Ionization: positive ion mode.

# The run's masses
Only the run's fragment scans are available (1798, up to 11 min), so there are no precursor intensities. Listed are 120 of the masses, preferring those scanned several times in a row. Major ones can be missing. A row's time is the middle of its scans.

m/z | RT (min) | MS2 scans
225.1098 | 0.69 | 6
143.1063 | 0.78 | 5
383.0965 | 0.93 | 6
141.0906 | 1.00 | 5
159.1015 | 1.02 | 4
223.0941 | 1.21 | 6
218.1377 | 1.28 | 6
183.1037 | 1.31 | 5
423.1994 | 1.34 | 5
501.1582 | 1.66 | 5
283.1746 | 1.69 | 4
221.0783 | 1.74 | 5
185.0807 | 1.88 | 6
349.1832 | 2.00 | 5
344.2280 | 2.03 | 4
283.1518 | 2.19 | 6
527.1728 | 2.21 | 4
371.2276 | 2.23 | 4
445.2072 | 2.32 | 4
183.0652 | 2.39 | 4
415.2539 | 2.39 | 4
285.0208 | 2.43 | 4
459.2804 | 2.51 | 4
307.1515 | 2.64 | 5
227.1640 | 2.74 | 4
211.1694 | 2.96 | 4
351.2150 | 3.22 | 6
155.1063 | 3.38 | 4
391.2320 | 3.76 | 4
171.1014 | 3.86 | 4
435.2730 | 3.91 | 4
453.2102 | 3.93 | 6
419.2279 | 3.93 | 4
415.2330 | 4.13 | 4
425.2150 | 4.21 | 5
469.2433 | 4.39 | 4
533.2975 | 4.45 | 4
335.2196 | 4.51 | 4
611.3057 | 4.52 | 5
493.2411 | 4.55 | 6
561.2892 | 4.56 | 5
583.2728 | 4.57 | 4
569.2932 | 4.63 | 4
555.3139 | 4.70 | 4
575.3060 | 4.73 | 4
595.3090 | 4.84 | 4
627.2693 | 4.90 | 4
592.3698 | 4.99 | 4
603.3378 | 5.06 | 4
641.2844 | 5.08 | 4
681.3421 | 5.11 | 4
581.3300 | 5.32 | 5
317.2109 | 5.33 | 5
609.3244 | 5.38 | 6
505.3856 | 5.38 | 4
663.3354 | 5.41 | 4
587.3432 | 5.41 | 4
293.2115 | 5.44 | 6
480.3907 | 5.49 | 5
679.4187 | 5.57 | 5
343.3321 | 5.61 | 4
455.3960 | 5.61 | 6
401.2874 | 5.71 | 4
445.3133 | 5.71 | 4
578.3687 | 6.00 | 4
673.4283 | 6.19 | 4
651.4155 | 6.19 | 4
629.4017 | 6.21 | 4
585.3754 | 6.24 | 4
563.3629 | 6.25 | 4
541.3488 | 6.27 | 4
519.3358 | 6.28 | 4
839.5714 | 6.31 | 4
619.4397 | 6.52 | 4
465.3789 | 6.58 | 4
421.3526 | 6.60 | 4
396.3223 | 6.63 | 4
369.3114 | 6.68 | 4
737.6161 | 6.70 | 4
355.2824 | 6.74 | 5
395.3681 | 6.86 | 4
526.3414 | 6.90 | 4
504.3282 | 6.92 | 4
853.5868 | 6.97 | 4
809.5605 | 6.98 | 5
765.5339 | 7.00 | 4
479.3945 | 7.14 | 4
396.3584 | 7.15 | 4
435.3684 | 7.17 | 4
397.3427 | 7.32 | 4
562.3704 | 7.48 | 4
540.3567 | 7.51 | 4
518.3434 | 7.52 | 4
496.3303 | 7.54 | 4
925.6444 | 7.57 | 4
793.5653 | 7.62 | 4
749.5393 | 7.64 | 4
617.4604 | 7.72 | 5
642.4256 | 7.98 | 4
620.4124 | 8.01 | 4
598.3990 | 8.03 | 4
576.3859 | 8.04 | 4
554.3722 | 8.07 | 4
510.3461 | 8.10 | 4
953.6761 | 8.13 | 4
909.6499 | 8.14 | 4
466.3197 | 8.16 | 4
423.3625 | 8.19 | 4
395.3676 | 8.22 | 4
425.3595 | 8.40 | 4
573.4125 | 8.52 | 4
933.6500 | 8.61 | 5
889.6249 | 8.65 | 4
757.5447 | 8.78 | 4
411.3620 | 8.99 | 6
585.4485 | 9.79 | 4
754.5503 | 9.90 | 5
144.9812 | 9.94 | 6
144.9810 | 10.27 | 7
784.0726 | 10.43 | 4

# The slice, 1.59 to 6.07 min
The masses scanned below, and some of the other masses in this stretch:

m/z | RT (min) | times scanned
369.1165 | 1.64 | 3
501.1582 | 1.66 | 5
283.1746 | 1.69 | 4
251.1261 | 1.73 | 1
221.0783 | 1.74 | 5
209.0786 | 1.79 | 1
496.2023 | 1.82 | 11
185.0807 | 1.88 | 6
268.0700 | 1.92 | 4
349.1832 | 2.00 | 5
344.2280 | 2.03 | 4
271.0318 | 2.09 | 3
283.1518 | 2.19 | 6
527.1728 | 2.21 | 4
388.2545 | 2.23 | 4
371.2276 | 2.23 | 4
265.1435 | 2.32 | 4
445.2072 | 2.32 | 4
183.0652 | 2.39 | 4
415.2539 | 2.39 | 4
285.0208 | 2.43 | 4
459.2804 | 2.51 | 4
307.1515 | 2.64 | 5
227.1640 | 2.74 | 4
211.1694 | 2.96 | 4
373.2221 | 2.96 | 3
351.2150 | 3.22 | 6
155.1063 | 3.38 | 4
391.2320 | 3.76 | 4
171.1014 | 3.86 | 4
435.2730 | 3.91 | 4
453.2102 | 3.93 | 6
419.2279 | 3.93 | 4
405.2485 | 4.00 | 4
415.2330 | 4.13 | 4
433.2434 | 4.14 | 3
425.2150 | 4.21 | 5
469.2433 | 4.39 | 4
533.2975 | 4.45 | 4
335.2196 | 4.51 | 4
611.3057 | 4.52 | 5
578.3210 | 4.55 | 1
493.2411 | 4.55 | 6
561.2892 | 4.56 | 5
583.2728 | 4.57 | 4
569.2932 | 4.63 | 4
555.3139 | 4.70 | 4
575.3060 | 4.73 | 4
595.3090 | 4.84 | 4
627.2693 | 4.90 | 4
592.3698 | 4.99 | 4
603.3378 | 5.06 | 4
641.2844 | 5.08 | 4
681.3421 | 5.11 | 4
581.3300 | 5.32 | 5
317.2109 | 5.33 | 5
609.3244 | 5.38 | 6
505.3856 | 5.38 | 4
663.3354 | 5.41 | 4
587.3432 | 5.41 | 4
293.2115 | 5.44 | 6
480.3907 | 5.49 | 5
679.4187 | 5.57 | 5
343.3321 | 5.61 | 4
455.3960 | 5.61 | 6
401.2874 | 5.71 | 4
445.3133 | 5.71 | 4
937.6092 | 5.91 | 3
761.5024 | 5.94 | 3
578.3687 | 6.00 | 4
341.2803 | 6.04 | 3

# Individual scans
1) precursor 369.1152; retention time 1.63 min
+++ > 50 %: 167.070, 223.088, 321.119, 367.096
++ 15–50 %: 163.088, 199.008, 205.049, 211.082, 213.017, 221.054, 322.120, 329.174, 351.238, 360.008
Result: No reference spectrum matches. Formula: undetermined.

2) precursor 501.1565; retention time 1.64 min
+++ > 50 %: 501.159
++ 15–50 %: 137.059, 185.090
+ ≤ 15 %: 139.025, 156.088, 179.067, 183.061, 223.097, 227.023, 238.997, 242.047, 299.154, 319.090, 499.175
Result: Tentative composition C20H30NaO13+. This scan alone may not settle the call.

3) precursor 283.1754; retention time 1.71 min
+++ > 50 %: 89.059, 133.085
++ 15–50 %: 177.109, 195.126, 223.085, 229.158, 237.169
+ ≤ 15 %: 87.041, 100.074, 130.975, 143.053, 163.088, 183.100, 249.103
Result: Tentative composition C12H27O7+.

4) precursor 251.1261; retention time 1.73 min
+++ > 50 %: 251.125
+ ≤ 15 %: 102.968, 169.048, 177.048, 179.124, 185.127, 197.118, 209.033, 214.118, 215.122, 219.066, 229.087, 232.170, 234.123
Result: Tentative composition C12H20NaO4+. This scan alone may not settle the call.

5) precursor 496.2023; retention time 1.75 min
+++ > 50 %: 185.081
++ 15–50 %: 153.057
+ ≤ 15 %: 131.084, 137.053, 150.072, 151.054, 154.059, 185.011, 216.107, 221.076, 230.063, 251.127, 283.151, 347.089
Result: Likely formula C20H30O13 ([M+NH4]+, ion C20H34NO13+). Estimated probability 0.92.
Annotated peaks:
251.127 C14H19O4+
185.081 C9H13O4+
153.057 C11H7N+•
151.054 C12H7+

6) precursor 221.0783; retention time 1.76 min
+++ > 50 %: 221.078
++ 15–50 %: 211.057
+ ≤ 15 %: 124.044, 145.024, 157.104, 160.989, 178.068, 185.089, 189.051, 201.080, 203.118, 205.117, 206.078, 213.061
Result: Tentative composition C10H14NaO4+. This scan alone may not settle the call.

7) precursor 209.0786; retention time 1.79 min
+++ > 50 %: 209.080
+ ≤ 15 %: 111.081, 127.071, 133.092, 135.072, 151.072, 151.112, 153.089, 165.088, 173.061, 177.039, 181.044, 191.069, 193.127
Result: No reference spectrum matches. Formula: undetermined. Precursor loses CO2 to 165.088. Low-mass fragments fit 111.081 C7H11O+.

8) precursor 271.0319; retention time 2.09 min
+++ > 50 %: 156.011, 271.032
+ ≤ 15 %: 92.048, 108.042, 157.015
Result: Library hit: sulfamethizole; C9H10N4O2S2; [M+H]+; Cc1nnc(NS(=O)(=O)c2ccc(N)cc2)s1. (Benzenoids / Benzene and substituted derivatives).
Annotated peaks:
271.032 C9H11N4O2S2+ (precursor)
156.011 C6H6NO2S+
108.042 C4H4N4+•

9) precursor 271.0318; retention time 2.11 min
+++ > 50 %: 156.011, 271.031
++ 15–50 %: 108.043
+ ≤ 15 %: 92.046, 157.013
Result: sulfamethizole, C9H10N4O2S2, [M+H]+, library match (level 2). SMILES Cc1nnc(NS(=O)(=O)c2ccc(N)cc2)s1. Compound class: Benzenoids / Benzene and substituted derivatives.
Annotated peaks:
271.031 C9H11N4O2S2+ (precursor)
156.011 C6H6NO2S+
108.043 C4H4N4+•

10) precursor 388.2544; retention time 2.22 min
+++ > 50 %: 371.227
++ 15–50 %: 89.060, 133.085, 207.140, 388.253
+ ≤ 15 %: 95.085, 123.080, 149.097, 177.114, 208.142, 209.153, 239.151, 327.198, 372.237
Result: [M+NH4]+ of C16H34O9, probably Octaethylene glycol, OCCOCCOCCOCCOCCOCCOCCOCCO. Estimated probability 0.82. Class: Organooxygen compounds.
Annotated peaks:
388.253 C16H38NO9+ (precursor)
371.227 C16H35O9+ loss of NH3
209.153 C13H21O2+
177.114 C11H15NO+•
123.080 C8H11O+
95.085 C7H11+
89.060 C4H9O2+
Possible structures for C16H34O9 [M+NH4]+ (probability):
0.82 Octaethylene glycol, OCCOCCOCCOCCOCCOCCOCCOCCO
0.18 something else

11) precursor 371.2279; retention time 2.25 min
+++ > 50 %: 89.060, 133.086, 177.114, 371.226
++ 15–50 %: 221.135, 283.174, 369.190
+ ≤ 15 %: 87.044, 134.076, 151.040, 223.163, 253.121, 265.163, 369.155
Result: Appears at about the same time as scan 10, and the two masses fit one molecule, C16H34O9, as [M+NH4]+ there and [M+H]+ here. That would make the ion C16H35O9+.
Annotated peaks:
371.226 C16H35O9+ (precursor)
283.174 C12H27O7+ loss of C4H8O2
265.163 C12H25O6+
133.086 C6H13O3+
89.060 C4H9O2+
87.044 C4H7O2+

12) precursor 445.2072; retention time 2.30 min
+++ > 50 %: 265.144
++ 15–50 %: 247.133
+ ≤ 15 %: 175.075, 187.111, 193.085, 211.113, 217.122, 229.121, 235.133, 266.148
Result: [M+H]+ of C21H32O10; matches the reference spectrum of CC(C=CC1(O)C2(C)COC1(C)CC(OC1OC(CO)C(O)C(O)C1O)C2)=CC(=O)O. Stereochemistry is not determined. Compound class: Lipids and lipid-like molecules > Prenol lipids.
Annotated peaks:
265.144 C15H21O4+
247.133 C15H19O3+
229.121 C15H17O2+
217.122 C14H17O2+
193.085 C11H13O3+
187.111 C13H15O+
175.075 C11H11O2+

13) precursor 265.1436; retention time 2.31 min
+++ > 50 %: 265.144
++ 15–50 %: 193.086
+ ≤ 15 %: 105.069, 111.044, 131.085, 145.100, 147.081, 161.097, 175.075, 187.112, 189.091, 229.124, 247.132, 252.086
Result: Composition C15H21O4+; not identified further. Estimated probability 1.00.
Annotated peaks:
265.144 C15H21O4+ (precursor)
247.132 C15H19O3+ loss of H2O
193.086 C11H13O3+ loss of C4H8O
189.091 C12H13O2+ loss of C3H8O2
187.112 C13H15O+ loss of C2H6O3
175.075 C11H11O2+ loss of C4H10O2
147.081 C10H11O+
145.100 C11H13+
131.085 C10H11+
111.044 C6H7O2+
105.069 C8H9+
Possible structures for C15H20O4 [M+H]+ (probability):
0.16 Coronopilin, C=C1C(=O)OC2C1CCC(C)C1(O)CCC(=O)C21C
0.11 Michelenolide, C=C1C(=O)OC2C1CCC1(C)OC1CCC1(C)OC21
0.06 C=C1C(=O)OC2C1CC(=O)C(C)C1CCC(C)C12O
0.67 something else

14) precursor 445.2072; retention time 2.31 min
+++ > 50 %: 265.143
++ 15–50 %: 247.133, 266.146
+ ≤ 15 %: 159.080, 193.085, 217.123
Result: Level 2: C21H32O10 | [M+H]+ | CC(C=CC1(O)C2(C)COC1(C)CC(OC1OC(CO)C(O)C(O)C1O)C2)=CC(=O)O Isomers are not excluded. Belongs to Prenol lipids.
Annotated peaks:
265.143 C15H21O4+
247.133 C15H19O3+
217.123 C14H17O2+
193.085 C11H13O3+

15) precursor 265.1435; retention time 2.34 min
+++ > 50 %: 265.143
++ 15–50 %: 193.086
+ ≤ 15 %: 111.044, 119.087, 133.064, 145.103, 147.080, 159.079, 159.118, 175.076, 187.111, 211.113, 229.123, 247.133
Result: Composition C15H21O4+; not identified further. Estimated probability 1.00.
Annotated peaks:
265.143 C15H21O4+ (precursor)
247.133 C15H19O3+ loss of H2O
229.123 C15H17O2+ loss of 2 H2O
193.086 C11H13O3+ loss of C4H8O
187.111 C13H15O+ loss of C2H6O3
175.076 C11H11O2+ loss of C4H10O2
159.079 C11H11O+
147.080 C10H11O+
133.064 C9H9O+
111.044 C6H7O2+

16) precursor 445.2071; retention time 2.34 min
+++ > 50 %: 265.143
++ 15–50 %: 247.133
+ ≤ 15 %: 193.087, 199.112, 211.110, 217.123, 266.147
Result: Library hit: CC(C=CC1(O)C2(C)COC1(C)CC(OC1OC(CO)C(O)C(O)C1O)C2)=CC(=O)O; C21H32O10; [M+H]+. No standard was run, so an isomer is possible. Class: Lipids and lipid-like molecules / Prenol lipids.
Annotated peaks:
265.143 C15H21O4+
247.133 C15H19O3+
217.123 C14H17O2+
211.110 C15H15O+
199.112 C14H15O+
193.087 C11H13O3+

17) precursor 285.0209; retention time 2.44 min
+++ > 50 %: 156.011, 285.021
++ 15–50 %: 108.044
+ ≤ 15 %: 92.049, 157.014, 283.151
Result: Best structure, with high confidence: Sulfachloropyridazine, Nc1ccc(S(=O)(=O)Nc2ccc(Cl)nn2)cc1 (C10H9ClN4O2S, [M+H]+). Estimated probability 0.91. Class: Benzene and substituted derivatives.
Annotated peaks:
285.021 C10H10ClN4O2S+ (precursor)
156.011 C6H6NO2S+
108.044 C6H6NO+
92.049 C6H6N+
Possible structures for C10H9ClN4O2S [M+H]+ (probability):
0.91 Sulfachloropyridazine, Nc1ccc(S(=O)(=O)Nc2ccc(Cl)nn2)cc1
0.04 Sulfaclozine, Nc1ccc(S(=O)(=O)Nc2cncc(Cl)n2)cc1
0.05 something else

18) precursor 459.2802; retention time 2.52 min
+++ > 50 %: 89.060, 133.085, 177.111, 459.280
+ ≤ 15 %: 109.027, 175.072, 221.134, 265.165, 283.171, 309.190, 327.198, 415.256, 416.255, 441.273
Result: Best structure, with high confidence: decaethylene glycol, OCCOCCOCCOCCOCCOCCOCCOCCOCCOCCO (C20H42O11, [M+H]+). Estimated probability 0.91. Class: Organooxygen compounds.
Annotated peaks:
459.280 C20H43O11+ (precursor)
309.190 C14H29O7+
265.165 C12H25O6+
177.111 C8H17O4+
133.085 C6H13O3+
109.027 C6H5O2+
89.060 C4H9O2+
Possible structures for C20H42O11 [M+H]+ (probability):
0.91 decaethylene glycol, OCCOCCOCCOCCOCCOCCOCCOCCOCCOCCO
0.09 something else

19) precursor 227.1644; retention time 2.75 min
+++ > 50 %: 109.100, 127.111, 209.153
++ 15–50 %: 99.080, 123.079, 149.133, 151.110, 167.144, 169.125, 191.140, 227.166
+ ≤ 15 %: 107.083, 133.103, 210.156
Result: Likely formula C13H22O3 ([M+H]+, ion C13H23O3+). Estimated probability 0.95.
Annotated peaks:
227.166 C13H23O3+ (precursor)
209.153 C13H21O2+ loss of H2O
167.144 C11H19O+ loss of C2H4O2
149.133 C11H17+ loss of C2H6O3
127.111 C8H15O+
99.080 C6H11O+

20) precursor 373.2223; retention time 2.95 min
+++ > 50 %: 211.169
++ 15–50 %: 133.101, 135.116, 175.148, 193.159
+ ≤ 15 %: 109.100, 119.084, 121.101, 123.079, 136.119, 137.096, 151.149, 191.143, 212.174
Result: Composition C19H33O7+; not identified further. Estimated probability 1.00. Class: Fatty Acyls.
Annotated peaks:
211.169 C13H23O2+
193.159 C13H21O+
191.143 C13H19O+
175.148 C13H19+
137.096 C9H13O+
135.116 C10H15+
133.101 C10H13+
121.101 C9H13+
109.100 C8H13+

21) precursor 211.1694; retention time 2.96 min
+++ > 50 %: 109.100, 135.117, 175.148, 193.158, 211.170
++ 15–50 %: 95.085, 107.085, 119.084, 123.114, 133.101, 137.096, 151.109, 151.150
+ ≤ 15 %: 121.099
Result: Composition C13H23O2+; not identified further. Possibly formed in the source. Estimated probability 1.00.
Annotated peaks:
211.170 C13H23O2+ (precursor)
193.158 C13H21O+ loss of H2O
175.148 C13H19+ loss of 2 H2O
137.096 C9H13O+ loss of C4H10O
135.117 C10H15+ loss of C3H8O2
133.101 C10H13+
107.085 C8H11+
95.085 C7H11+

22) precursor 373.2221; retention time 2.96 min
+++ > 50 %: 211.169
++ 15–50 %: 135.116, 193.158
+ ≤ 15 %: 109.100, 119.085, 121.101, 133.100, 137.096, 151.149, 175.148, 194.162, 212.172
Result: Composition C19H33O7+; not identified further. Estimated probability 1.00. Class: Fatty Acyls.
Annotated peaks:
211.169 C13H23O2+
193.158 C13H21O+
175.148 C13H19+
137.096 C9H13O+
135.116 C10H15+
133.100 C10H13+
119.085 C9H11+
109.100 C8H13+

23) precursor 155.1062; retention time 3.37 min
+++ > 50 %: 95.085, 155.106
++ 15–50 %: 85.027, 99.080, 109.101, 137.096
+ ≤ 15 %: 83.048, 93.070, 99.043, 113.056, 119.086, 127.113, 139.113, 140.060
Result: Composition C9H15O2+; not identified further. Estimated probability 1.00.
Annotated peaks:
155.106 C9H15O2+ (precursor)
137.096 C9H13O+ loss of H2O
119.086 C9H11+ loss of 2 H2O
109.101 C8H13+ loss of CH2O2
99.080 C6H11O+ loss of C3H4O
99.043 C5H7O2+ loss of C4H8
95.085 C7H11+ loss of C2H4O2
93.070 C7H9+ loss of C2H6O2
83.048 C5H7O+ loss of C4H8O

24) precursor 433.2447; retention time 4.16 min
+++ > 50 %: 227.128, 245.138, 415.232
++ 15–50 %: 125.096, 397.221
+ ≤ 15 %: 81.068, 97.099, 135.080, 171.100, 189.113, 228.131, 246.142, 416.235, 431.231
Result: Tentative composition C21H37O9+.
Annotated peaks:
415.232 C21H35O8+ loss of H2O
397.221 C21H33O7+ loss of 2 H2O
245.138 C12H21O5+
227.128 C12H19O4+
189.113 C9H17O4+
171.100 C9H15O3+
135.080 C9H11O+
125.096 C8H13O+

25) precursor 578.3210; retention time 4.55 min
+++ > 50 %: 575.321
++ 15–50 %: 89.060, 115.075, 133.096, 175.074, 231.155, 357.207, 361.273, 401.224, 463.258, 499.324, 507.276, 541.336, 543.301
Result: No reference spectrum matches. Formula: undetermined. Low-mass fragments fit 133.096 C5H13N2O2+, 89.060 C4H9O2+. Possible markers: 89.060 (polyethylene glycol unit).

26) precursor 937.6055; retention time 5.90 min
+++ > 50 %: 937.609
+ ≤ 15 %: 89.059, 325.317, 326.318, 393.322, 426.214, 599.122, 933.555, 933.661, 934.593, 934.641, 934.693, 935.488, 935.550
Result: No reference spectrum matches. Formula: undetermined. Low-mass fragments fit 89.059 C4H9O2+. Possible markers: 89.059 (polyethylene glycol unit).

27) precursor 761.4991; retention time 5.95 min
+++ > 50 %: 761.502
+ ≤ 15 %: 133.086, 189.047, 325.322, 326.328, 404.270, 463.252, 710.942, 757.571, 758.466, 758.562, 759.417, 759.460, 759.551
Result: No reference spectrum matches. Formula: undetermined. Low-mass fragments fit 133.086 C6H13O3+. Possible markers: 133.086 (polyethylene glycol unit).

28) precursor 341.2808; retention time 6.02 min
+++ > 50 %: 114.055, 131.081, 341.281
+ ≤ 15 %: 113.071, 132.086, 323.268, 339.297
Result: Likely formula C19H36N2O3 ([M+H]+, ion C19H37N2O3+). Estimated probability 0.91.
Annotated peaks:
341.281 C19H37N2O3+ (precursor)
131.081 C5H11N2O2+
114.055 C5H8NO2+
113.071 C5H9N2O+
Possible structures for C19H36N2O3 [M+H]+ (probability):
0.16 CCCCCCCCCCCCCC(=O)NCCN1CCOC1=O (in silico)
0.84 something else

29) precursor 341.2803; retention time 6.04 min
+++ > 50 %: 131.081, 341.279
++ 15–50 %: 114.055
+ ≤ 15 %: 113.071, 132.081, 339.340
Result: Likely formula C19H36N2O3 ([M+H]+, ion C19H37N2O3+). Estimated probability 0.93.
Annotated peaks:
341.279 C19H37N2O3+ (precursor)
132.081 C9H10N+
131.081 C5H11N2O2+
114.055 C5H8NO2+
113.071 C5H9N2O+
Possible structures for C19H36N2O3 [M+H]+ (probability):
0.16 CCCCCCCCCCCCCC(=O)NCCN1CCOC1=O (in silico)
0.84 something else

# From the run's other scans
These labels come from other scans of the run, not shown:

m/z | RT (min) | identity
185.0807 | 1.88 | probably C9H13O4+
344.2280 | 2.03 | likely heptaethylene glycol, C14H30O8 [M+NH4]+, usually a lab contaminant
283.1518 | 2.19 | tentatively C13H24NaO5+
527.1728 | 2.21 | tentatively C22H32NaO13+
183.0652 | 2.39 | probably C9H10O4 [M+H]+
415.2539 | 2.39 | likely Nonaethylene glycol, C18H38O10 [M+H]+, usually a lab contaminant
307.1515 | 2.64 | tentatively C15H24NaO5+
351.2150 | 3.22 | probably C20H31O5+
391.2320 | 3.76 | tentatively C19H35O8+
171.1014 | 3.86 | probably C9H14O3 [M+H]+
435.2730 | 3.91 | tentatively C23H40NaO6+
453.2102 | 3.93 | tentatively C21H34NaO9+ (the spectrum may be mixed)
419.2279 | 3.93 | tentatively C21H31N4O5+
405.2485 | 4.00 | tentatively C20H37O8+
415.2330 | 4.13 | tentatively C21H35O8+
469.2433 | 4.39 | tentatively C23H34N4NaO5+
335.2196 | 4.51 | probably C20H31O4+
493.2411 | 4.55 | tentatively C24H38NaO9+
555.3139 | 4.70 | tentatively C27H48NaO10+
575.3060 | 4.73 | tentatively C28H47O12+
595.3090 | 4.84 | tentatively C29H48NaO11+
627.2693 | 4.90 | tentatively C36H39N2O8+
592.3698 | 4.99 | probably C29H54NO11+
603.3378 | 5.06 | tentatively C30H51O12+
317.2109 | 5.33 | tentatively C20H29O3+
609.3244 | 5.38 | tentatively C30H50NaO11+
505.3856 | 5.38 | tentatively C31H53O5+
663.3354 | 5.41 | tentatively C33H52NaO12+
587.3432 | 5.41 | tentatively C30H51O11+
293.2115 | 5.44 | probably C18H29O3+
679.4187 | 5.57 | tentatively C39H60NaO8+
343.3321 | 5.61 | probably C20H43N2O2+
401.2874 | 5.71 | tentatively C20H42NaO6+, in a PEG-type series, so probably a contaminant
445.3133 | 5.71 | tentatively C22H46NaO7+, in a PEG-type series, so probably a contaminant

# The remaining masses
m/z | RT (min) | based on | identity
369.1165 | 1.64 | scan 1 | unknown
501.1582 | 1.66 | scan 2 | tentatively C20H30NaO13+
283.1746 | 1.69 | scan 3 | tentatively C12H27O7+, in a PEG-type series, so probably a contaminant
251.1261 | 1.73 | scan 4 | tentatively C12H20NaO4+
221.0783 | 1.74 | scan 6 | tentatively C10H14NaO4+
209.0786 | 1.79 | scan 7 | unknown
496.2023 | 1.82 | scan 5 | probably C20H30O13 [M+NH4]+
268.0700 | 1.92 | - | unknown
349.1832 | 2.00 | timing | probably [M+Na]+ of the molecule that gives 344.2280 (likely heptaethylene glycol), usually a lab contaminant
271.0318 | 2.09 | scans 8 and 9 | putatively sulfamethizole, C9H10N4O2S2 [M+H]+, often an added standard
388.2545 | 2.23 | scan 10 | likely Octaethylene glycol, C16H34O9 [M+NH4]+, usually a lab contaminant
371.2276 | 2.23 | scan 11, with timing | probably [M+H]+ of the molecule that gives 388.2545 (likely Octaethylene glycol), usually a lab contaminant
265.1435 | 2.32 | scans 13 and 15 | C15H21O4+
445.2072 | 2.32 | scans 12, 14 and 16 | putatively CC(C=CC1(O)C2(C)COC1(C)CC(OC1OC(CO)C(O)C(O)C1O)C2)=CC(=O)O or an isomer, C21H32O10 [M+H]+
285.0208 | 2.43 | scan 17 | Sulfachloropyridazine, C10H9ClN4O2S [M+H]+, often an added standard
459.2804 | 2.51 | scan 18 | decaethylene glycol, C20H42O11 [M+H]+, usually a lab contaminant
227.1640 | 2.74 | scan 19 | probably C13H22O3 [M+H]+
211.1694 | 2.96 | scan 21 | C13H23O2+
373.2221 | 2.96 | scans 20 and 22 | C19H33O7+
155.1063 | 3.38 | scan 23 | C9H15O2+
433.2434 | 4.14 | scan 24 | tentatively C21H37O9+
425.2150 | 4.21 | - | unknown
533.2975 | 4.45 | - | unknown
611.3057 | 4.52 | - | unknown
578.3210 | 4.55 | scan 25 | unknown
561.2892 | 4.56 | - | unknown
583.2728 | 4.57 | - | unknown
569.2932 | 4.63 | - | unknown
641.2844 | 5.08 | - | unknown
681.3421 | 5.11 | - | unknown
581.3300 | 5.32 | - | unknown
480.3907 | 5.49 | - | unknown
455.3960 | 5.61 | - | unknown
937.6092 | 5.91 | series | probably a PEG-type polymer or detergent, in a series with steps of C2H4O
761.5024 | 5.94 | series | probably a PEG-type polymer or detergent, in a series with steps of C2H4O
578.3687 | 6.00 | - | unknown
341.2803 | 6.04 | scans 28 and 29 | probably C19H36N2O3 [M+H]+

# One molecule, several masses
- At 2.03 min, 2 masses probably come from one molecule, likely heptaethylene glycol (C14H30O8), usually a lab contaminant: 344.2280 [M+NH4]+ and 349.1832 [M+Na]+.
- At 2.23 min, 2 masses probably come from one molecule, likely Octaethylene glycol (C16H34O9), usually a lab contaminant: 388.2545 [M+NH4]+ and 371.2276 [M+H]+.